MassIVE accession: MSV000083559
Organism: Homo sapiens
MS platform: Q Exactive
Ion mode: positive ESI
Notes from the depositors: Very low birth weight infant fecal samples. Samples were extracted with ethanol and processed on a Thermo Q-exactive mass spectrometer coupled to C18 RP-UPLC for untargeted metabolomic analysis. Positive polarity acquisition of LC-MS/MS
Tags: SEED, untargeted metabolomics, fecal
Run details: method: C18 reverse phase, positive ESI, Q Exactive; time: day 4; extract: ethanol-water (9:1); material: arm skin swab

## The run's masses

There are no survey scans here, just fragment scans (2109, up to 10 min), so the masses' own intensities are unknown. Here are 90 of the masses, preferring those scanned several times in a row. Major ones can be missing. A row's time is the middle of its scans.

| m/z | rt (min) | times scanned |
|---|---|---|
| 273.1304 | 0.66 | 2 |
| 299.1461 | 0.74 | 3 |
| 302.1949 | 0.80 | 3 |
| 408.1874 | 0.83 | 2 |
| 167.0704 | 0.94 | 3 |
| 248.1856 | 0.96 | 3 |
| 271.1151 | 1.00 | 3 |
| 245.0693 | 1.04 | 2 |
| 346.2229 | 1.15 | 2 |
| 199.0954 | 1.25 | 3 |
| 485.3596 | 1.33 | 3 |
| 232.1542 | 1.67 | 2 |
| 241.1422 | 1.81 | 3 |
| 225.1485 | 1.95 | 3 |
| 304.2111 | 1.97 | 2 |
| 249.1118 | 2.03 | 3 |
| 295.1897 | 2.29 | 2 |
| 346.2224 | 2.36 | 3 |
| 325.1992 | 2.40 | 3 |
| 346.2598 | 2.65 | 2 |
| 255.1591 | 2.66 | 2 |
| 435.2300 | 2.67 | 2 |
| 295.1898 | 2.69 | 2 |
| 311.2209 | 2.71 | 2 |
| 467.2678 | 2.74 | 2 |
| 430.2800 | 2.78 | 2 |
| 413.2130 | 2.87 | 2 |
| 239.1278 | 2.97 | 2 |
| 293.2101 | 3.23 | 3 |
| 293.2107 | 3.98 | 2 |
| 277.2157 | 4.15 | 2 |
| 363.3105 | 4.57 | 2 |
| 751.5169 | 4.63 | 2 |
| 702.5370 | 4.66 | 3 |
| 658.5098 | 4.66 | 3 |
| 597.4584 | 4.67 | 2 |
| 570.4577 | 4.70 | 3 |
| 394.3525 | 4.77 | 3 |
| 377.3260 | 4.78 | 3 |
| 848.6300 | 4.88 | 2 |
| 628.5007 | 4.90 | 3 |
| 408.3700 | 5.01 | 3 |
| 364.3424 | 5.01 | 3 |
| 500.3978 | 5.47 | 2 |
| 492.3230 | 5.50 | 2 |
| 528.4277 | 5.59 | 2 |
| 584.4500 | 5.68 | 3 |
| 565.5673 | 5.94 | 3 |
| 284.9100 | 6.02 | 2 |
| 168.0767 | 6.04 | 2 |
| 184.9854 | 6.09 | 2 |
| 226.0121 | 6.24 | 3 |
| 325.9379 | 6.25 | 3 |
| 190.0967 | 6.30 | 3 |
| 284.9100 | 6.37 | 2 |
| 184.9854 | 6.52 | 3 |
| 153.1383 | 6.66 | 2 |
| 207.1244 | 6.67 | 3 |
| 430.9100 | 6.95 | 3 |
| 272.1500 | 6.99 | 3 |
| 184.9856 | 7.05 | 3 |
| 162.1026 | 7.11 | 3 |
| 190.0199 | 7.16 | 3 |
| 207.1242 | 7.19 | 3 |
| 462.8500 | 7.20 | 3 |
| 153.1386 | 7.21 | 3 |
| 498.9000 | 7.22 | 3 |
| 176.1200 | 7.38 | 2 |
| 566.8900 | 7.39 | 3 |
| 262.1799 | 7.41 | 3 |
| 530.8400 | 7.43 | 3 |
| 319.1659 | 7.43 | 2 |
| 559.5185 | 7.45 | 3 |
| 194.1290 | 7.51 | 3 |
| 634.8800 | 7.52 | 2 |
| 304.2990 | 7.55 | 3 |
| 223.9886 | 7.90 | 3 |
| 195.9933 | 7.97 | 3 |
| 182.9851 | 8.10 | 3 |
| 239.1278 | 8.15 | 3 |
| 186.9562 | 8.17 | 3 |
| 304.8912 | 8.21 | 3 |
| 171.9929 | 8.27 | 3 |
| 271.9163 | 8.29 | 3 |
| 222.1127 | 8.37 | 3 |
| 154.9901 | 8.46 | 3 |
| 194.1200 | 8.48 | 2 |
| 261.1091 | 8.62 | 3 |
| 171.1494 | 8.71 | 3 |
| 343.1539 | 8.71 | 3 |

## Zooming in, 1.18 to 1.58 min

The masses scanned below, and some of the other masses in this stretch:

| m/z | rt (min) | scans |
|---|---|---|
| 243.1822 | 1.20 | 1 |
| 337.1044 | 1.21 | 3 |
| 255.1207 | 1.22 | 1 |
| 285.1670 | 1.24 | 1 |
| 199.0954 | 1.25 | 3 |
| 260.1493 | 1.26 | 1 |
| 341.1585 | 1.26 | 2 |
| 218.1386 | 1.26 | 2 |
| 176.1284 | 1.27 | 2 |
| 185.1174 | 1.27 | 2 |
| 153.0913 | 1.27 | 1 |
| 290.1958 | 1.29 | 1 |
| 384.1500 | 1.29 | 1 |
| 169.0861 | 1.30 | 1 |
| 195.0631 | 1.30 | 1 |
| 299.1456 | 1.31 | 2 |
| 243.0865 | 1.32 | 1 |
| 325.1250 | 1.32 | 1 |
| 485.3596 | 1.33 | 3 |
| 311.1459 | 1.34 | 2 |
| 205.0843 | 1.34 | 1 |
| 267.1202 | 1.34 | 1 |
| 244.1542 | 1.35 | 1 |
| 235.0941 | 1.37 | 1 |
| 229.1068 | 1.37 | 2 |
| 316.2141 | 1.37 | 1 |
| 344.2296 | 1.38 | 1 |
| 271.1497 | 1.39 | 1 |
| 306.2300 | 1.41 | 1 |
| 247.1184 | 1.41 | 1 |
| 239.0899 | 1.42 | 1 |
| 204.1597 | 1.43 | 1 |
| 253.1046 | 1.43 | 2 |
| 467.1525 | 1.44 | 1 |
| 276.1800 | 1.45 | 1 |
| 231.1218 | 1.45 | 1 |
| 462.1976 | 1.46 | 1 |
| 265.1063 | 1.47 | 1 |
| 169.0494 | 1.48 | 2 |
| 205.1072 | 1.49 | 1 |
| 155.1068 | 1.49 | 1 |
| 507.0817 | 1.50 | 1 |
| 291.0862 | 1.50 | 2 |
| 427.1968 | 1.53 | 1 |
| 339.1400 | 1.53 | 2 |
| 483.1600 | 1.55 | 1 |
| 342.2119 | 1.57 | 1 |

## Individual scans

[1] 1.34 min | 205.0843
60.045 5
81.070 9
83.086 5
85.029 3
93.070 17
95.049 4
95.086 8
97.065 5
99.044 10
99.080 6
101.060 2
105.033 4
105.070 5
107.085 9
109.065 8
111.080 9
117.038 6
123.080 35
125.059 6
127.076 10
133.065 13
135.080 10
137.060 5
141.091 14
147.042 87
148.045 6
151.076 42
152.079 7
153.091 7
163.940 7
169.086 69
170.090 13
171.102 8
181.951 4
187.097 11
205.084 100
C10H14NaO3+; most likely C10H14O3 as [M+Na]+. No structure assigned. A better scan would help confirm this. (p = 0.70).
Peaks: 81.070 C6H9+; 83.086 C6H11+; 93.070 C7H9+; 95.049 C6H7O+; 95.086 C7H11+; 97.065 C6H9O+; 99.044 C5H7O2+; 99.080 C6H11O+; 105.033 C7H5O+; 105.070 C8H9+; 107.085 C8H11+; 109.065 C7H9O+; 111.080 C7H11O+; 125.059 C7H9O2+; 127.076 C7H11O2+; 133.065 C9H9O+; 135.080 C9H11O+; 137.060 C8H9O2+; 141.091 C8H13O2+; 147.042 C7H8NaO2+; 151.076 C9H11O2+; 153.091 C9H13O2+; 169.086 C9H13O3+; 205.084 C10H14NaO3+ (precursor)

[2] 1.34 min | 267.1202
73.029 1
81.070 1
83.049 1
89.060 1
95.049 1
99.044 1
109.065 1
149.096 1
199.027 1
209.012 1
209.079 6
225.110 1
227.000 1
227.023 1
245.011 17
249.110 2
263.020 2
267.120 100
Ion formula probably C12H20NaO5+. A better scan would help confirm this.

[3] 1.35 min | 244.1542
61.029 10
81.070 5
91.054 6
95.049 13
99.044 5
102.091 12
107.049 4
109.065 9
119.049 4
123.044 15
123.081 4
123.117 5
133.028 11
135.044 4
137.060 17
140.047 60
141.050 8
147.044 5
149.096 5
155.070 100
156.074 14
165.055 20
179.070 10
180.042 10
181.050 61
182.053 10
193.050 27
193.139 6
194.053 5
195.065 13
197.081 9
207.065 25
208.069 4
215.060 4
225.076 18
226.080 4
C12H22NO4+; most likely C12H18O4 as [M+NH4]+. No structure assigned. (p = 0.79).
Peaks: 61.029 C2H5O2+; 81.070 C6H9+; 91.054 C7H7+; 95.049 C6H7O+; 99.044 C5H7O2+; 109.065 C7H9O+; 119.049 C8H7O+; 123.044 C7H7O2+; 123.117 C9H15+; 133.028 C8H5O2+; 140.047 C7H8O3+•; 149.096 C10H13O+; 155.070 C8H11O3+

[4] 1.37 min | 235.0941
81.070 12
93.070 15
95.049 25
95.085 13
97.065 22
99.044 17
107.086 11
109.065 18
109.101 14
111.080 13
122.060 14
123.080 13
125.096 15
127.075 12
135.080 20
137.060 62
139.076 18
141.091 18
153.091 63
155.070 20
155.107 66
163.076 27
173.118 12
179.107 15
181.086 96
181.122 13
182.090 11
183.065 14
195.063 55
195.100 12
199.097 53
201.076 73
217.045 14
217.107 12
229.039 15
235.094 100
Ion formula probably C11H16NaO4+. A better scan would help confirm this. (p = 0.73).
Peaks: 81.070 C6H9+; 93.070 C7H9+; 95.049 C6H7O+; 95.085 C7H11+; 97.065 C6H9O+; 99.044 C5H7O2+; 107.086 C8H11+; 109.065 C7H9O+; 109.101 C8H13+; 111.080 C7H11O+; 127.075 C7H11O2+; 135.080 C9H11O+; 137.060 C8H9O2+; 139.076 C8H11O2+; 141.091 C8H13O2+; 153.091 C9H13O2+; 155.070 C8H11O3+; 155.107 C9H15O2+; 163.076 C10H11O2+; 181.086 C10H13O3+; 183.065 C9H11O4+; 195.063 C8H12NaO4+; 199.097 C10H15O4+; 235.094 C11H16NaO4+ (precursor)

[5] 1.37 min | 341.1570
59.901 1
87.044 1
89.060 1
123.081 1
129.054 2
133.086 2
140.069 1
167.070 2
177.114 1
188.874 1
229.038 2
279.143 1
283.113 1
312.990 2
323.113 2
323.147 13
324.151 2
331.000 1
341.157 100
Losses from the precursor: H2O to 323.147. By mass alone: 89.060 C4H9O2+, 87.044 C4H7O2+. Tentative formulas, best first: C12H25N2O9+ 0.12.

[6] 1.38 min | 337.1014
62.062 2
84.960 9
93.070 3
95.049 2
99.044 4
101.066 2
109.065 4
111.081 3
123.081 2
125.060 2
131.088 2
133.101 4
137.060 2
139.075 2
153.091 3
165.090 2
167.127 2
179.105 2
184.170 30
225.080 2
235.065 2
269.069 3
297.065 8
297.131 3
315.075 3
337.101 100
By mass alone: 133.101 C10H13+, 93.070 C7H9+.

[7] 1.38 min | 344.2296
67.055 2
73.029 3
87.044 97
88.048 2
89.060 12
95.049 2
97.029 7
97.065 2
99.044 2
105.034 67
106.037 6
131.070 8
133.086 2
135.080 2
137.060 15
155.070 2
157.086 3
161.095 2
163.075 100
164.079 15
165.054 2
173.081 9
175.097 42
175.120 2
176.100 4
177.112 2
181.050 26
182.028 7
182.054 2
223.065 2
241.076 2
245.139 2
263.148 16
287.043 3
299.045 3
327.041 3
Likely heptaethylene glycol, OCCOCCOCCOCCOCCOCCOCCO (C14H30O8, [M+NH4]+). (p = 0.71).
Peaks: 87.044 C4H7O2+; 89.060 C4H9O2+ (piece *CCOCCO); 97.029 C5H5O2+; 105.034 C7H5O+; 131.070 C6H11O3+; 137.060 C8H9O2+; 163.075 C10H11O2+; 173.081 C8H13O4+; 175.097 C8H15O4+; 263.148 C12H23O6+
Chance of each structure for C14H30O8 [M+NH4]+: heptaethylene glycol, OCCOCCOCCOCCOCCOCCOCCO: 71%; not listed: 29%

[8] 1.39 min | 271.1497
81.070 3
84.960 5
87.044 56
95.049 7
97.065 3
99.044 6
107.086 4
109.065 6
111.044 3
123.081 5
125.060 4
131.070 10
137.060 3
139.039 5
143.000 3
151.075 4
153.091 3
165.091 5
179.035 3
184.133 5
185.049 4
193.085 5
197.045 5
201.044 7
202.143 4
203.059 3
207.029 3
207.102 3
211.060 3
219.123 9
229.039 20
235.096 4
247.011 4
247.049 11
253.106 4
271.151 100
By mass alone: 107.086 C8H11+, 87.044 C4H7O2+, 81.070 C6H9+.

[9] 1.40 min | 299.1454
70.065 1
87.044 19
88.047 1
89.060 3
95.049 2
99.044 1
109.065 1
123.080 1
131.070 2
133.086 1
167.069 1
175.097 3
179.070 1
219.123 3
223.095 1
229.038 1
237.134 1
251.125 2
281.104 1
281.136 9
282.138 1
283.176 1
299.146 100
C13H24NaO6+; most likely C13H24O6 as [M+Na]+. No structure assigned. A better scan would help confirm this. (p = 0.85).
Peaks: 87.044 C4H7O2+; 89.060 C4H9O2+; 95.049 C6H7O+; 99.044 C5H7O2+; 109.065 C7H9O+; 131.070 C6H11O3+; 133.086 C6H13O3+; 167.069 C7H12NaO3+; 175.097 C8H15O4+; 179.070 C10H11O3+; 219.123 C10H19O5+; 237.134 C10H21O6+; 251.125 C12H20NaO4+; 281.136 C13H22NaO5+; 299.146 C13H24NaO6+ (precursor)

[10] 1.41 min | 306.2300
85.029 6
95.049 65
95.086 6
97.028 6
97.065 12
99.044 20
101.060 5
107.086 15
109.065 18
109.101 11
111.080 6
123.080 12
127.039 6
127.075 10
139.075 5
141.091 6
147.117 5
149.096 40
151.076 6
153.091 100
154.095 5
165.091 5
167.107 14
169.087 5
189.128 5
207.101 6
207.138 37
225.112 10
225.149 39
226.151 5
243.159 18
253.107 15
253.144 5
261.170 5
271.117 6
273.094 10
By mass alone: 95.086 C7H11+, 85.029 C4H5O2+.

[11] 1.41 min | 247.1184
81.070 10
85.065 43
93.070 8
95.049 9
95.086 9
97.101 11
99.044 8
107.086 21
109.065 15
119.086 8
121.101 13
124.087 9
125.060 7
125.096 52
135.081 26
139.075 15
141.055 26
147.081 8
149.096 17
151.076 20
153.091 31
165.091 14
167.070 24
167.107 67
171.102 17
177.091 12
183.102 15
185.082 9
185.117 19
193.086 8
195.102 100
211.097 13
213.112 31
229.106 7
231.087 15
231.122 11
Ion formula probably C11H19O6+. (p = 0.59).
Peaks: 81.070 C6H9+; 85.065 C5H9O+; 93.070 C7H9+; 95.049 C6H7O+; 95.086 C7H11+; 97.101 C7H13+; 99.044 C5H7O2+; 107.086 C8H11+; 109.065 C7H9O+; 119.086 C9H11+; 125.060 C7H9O2+; 135.081 C9H11O+; 139.075 C8H11O2+; 141.055 C7H9O3+; 147.081 C10H11O+; 149.096 C10H13O+; 151.076 C9H11O2+; 153.091 C9H13O2+; 165.091 C10H13O2+; 167.070 C9H11O3+; 167.107 C10H15O2+; 171.102 C9H15O3+; 183.102 C10H15O3+; 185.082 C9H13O4+; 185.117 C10H17O3+; 193.086 C11H13O3+; 211.097 C11H15O4+; 229.106 C11H17O5+; 231.087 C10H15O6+

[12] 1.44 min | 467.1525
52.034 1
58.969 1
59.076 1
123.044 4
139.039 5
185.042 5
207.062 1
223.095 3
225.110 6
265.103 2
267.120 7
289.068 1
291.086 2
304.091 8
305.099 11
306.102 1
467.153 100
Ion formula probably C20H28NaO11+. A better scan would help confirm this. (p = 0.83).
Peaks: 123.044 C7H7O2+; 139.039 C7H7O3+; 185.042 C6H10NaO5+; 207.062 C9H12NaO4+; 223.095 C10H16NaO4+; 225.110 C10H18NaO4+; 265.103 C12H18NaO5+; 267.120 C12H20NaO5+; 289.068 C13H14NaO6+; 291.086 C15H15O6+; 304.091 C14H17NaO6+•; 305.099 C14H18NaO6+; 467.153 C20H28NaO11+ (precursor)
Chance of each structure for C20H28O11 [M+Na]+: C=CC1C(OC2OC(CO)C(O)C(O)C2O)OC=C(C(=O)OC)C1C=CCC(=O)OC: 10%; not listed: 90%

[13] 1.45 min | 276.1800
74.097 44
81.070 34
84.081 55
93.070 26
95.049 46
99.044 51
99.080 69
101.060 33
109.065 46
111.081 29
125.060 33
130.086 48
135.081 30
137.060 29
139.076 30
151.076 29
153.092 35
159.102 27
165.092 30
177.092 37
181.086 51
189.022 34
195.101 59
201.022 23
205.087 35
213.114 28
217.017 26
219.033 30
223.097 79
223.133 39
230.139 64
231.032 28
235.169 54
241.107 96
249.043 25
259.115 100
Ion formula probably C13H26NO5+. This ion alone may not settle the call. (p = 0.70).
Peaks: 74.097 C4H12N+; 81.070 C6H9+; 84.081 C5H10N+; 93.070 C7H9+; 95.049 C6H7O+; 99.044 C5H7O2+; 99.080 C6H11O+; 101.060 C5H9O2+; 109.065 C7H9O+; 111.081 C7H11O+; 125.060 C7H9O2+; 130.086 C6H12NO2+; 135.081 C9H11O+; 137.060 C8H9O2+; 139.076 C8H11O2+; 151.076 C9H11O2+; 159.102 C8H15O3+; 165.092 C10H13O2+; 177.092 C11H13O2+; 181.086 C10H13O3+; 195.101 C11H15O3+; 213.114 C11H17O4+; 223.133 C13H19O3+; 230.139 C11H20NO4+

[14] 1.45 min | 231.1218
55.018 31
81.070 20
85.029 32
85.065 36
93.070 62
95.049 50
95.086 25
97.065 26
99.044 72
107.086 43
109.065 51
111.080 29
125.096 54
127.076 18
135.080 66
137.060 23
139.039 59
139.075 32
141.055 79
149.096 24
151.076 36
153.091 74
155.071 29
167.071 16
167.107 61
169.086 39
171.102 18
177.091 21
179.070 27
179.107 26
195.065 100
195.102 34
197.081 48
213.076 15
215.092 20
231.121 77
Ion formula C11H19O5+; adduct and structure open. This ion alone may not settle the call. (p = 0.94).
Peaks: 55.018 C3H3O+; 81.070 C6H9+; 85.029 C4H5O2+; 85.065 C5H9O+; 93.070 C7H9+; 95.049 C6H7O+; 95.086 C7H11+; 97.065 C6H9O+; 99.044 C5H7O2+; 107.086 C8H11+; 109.065 C7H9O+; 111.080 C7H11O+; 127.076 C7H11O2+; 135.080 C9H11O+; 137.060 C8H9O2+; 139.075 C8H11O2+; 141.055 C7H9O3+; 149.096 C10H13O+; 151.076 C9H11O2+; 153.091 C9H13O2+; 155.071 C8H11O3+; 167.071 C9H11O3+; 167.107 C10H15O2+; 169.086 C9H13O3+; 171.102 C9H15O3+; 177.091 C11H13O2+; 179.070 C10H11O3+; 195.102 C11H15O3+; 197.081 C10H13O4+; 215.092 C10H15O5+; 231.121 C11H19O5+ (precursor)

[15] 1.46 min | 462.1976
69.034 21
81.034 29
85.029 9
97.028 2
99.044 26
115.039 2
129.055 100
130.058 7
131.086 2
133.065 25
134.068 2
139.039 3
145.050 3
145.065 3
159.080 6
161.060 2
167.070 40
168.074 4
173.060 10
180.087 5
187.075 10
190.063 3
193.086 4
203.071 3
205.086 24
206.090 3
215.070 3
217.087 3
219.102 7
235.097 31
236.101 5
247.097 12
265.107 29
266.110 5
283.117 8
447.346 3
C20H32NO11+; most likely C20H28O11 as [M+NH4]+. No structure assigned. (p = 0.81).
Peaks: 69.034 C4H5O+; 81.034 C5H5O+; 85.029 C4H5O2+; 99.044 C5H7O2+; 129.055 C6H9O3+; 133.065 C9H9O+; 159.080 C11H11O+; 167.070 C9H11O3+; 173.060 C11H9O2+; 180.087 C6H14NO5+; 187.075 C12H11O2+; 205.086 C12H13O3+; 219.102 C13H15O3+; 235.097 C13H15O4+; 247.097 C14H15O4+; 265.107 C14H17O5+; 283.117 C14H19O6+

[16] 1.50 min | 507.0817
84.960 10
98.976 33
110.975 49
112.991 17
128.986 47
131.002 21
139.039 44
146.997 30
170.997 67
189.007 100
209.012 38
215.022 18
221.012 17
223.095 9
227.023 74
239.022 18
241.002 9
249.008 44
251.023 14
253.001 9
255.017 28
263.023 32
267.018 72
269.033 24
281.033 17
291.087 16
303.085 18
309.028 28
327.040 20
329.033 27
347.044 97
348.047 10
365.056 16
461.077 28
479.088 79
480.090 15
Likely metal adduct ion. (p = 0.75)

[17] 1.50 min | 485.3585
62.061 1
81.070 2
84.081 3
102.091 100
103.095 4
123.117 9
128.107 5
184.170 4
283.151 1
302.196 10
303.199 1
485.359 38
Likely CC1(C)CC(OC(=O)CCC(=O)OC2CC(C)(C)N(CCO)C(C)(C)C2)CC(C)(C)N1CCO (C26H48N2O6, [M+H]+). (p = 0.72). Likely class: Piperidines.
Peaks: 102.091 C5H12NO+; 123.117 C9H15+; 128.107 C7H14NO+; 302.196 C15H28NO5+ (piece *OC(=O)CCC(=O)OC1CC(C)(C)N(CCO)C(C)(C)C1); 485.359 C26H49N2O6+ (precursor)
Chance of each structure for C26H48N2O6 [M+H]+: CC1(C)CC(OC(=O)CCC(=O)OC2CC(C)(C)N(CCO)C(C)(C)C2)CC(C)(C)N1CCO: 72%; CCON1C(C)(C)CC(OC(=O)CCC(=O)OC2CC(C)(C)N(OCC)C(C)(C)C2)CC1(C)C: 4%; not listed: 24%

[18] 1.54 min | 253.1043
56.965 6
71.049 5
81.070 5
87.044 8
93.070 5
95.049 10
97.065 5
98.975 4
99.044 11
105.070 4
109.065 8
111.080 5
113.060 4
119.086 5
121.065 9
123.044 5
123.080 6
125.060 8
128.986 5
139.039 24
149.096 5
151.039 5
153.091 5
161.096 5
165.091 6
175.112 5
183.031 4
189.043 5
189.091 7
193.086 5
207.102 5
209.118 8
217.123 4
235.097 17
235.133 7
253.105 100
Ion formula probably C11H18NaO5+. (p = 0.57).
Peaks: 71.049 C4H7O+; 81.070 C6H9+; 87.044 C4H7O2+; 93.070 C7H9+; 95.049 C6H7O+; 97.065 C6H9O+; 99.044 C5H7O2+; 105.070 C8H9+; 109.065 C7H9O+; 111.080 C7H11O+; 113.060 C6H9O2+; 119.086 C9H11+; 121.065 C8H9O+; 123.044 C7H7O2+; 125.060 C7H9O2+; 139.039 C7H7O3+; 149.096 C10H13O+; 151.039 C8H7O3+; 153.091 C9H13O2+; 161.096 C11H13O+; 165.091 C10H13O2+; 193.086 C11H13O3+; 253.105 C11H18NaO5+ (precursor)
Chance of each structure for C11H18O5 [M+Na]+: diethyl oxane-4,4-dicarboxylate, CCOC(=O)C1(C(=O)OCC)CCOCC1: 15%; not listed: 85%

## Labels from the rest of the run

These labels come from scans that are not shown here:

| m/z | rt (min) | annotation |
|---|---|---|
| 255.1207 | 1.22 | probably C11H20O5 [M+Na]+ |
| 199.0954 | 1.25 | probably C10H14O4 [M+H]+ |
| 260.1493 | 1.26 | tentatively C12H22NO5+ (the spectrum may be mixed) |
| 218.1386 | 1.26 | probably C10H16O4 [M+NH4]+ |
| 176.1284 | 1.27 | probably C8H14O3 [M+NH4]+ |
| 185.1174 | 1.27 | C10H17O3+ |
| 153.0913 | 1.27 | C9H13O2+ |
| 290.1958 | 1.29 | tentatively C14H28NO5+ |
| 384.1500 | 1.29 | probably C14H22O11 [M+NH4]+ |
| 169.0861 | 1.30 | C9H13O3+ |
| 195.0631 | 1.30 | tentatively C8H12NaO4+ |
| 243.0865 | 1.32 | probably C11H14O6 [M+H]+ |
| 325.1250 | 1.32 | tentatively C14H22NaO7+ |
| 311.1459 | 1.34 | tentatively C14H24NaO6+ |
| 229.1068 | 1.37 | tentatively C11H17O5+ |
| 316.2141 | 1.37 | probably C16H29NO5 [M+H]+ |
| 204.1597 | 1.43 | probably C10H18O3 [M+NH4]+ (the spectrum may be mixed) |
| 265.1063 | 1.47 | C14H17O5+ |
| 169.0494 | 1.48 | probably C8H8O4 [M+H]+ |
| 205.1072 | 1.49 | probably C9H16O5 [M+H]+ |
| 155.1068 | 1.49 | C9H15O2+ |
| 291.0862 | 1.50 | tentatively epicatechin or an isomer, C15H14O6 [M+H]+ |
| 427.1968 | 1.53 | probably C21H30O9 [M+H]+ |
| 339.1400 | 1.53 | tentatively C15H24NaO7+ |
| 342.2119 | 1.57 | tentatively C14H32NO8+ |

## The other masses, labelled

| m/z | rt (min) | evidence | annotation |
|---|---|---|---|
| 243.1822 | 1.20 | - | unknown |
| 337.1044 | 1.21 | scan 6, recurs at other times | unknown (perhaps background, or a peak's tail) |
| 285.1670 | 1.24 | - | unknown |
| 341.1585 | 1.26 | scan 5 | unknown |
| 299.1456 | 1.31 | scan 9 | probably C13H24O6 [M+Na]+ |
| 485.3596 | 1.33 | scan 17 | likely CC1(C)CC(OC(=O)CCC(=O)OC2CC(C)(C)N(CCO)C(C)(C)C2)CC(C)(C)N1CCO, C26H48N2O6 [M+H]+, usually a lab contaminant |
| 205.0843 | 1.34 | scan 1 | probably C10H14O3 [M+Na]+ |
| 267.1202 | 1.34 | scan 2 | tentatively C12H20NaO5+ |
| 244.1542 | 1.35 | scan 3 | probably C12H18O4 [M+NH4]+ |
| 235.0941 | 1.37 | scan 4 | tentatively C11H16NaO4+ |
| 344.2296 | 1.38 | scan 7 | likely heptaethylene glycol, C14H30O8 [M+NH4]+, usually a lab contaminant |
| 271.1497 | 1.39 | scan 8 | unknown |
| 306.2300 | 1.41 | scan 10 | unknown |
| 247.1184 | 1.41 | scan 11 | tentatively C11H19O6+ |
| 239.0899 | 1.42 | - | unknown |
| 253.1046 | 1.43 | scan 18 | tentatively C11H18NaO5+ |
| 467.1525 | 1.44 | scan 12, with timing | probably [M+Na]+ of the molecule that gives 462.1976 (C20H28O11) |
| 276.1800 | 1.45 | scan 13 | tentatively C13H26NO5+ |
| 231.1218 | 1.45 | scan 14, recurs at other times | probably C11H19O5+ (perhaps background, or a peak's tail) |
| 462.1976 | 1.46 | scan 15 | probably C20H28O11 [M+NH4]+ |
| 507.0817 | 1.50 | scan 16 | probably a metal adduct ion |
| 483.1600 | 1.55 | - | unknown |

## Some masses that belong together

- At 1.46 min, 2 masses probably come from one molecule, C20H28O11: 462.1976 [M+NH4]+ and 467.1525 [M+Na]+.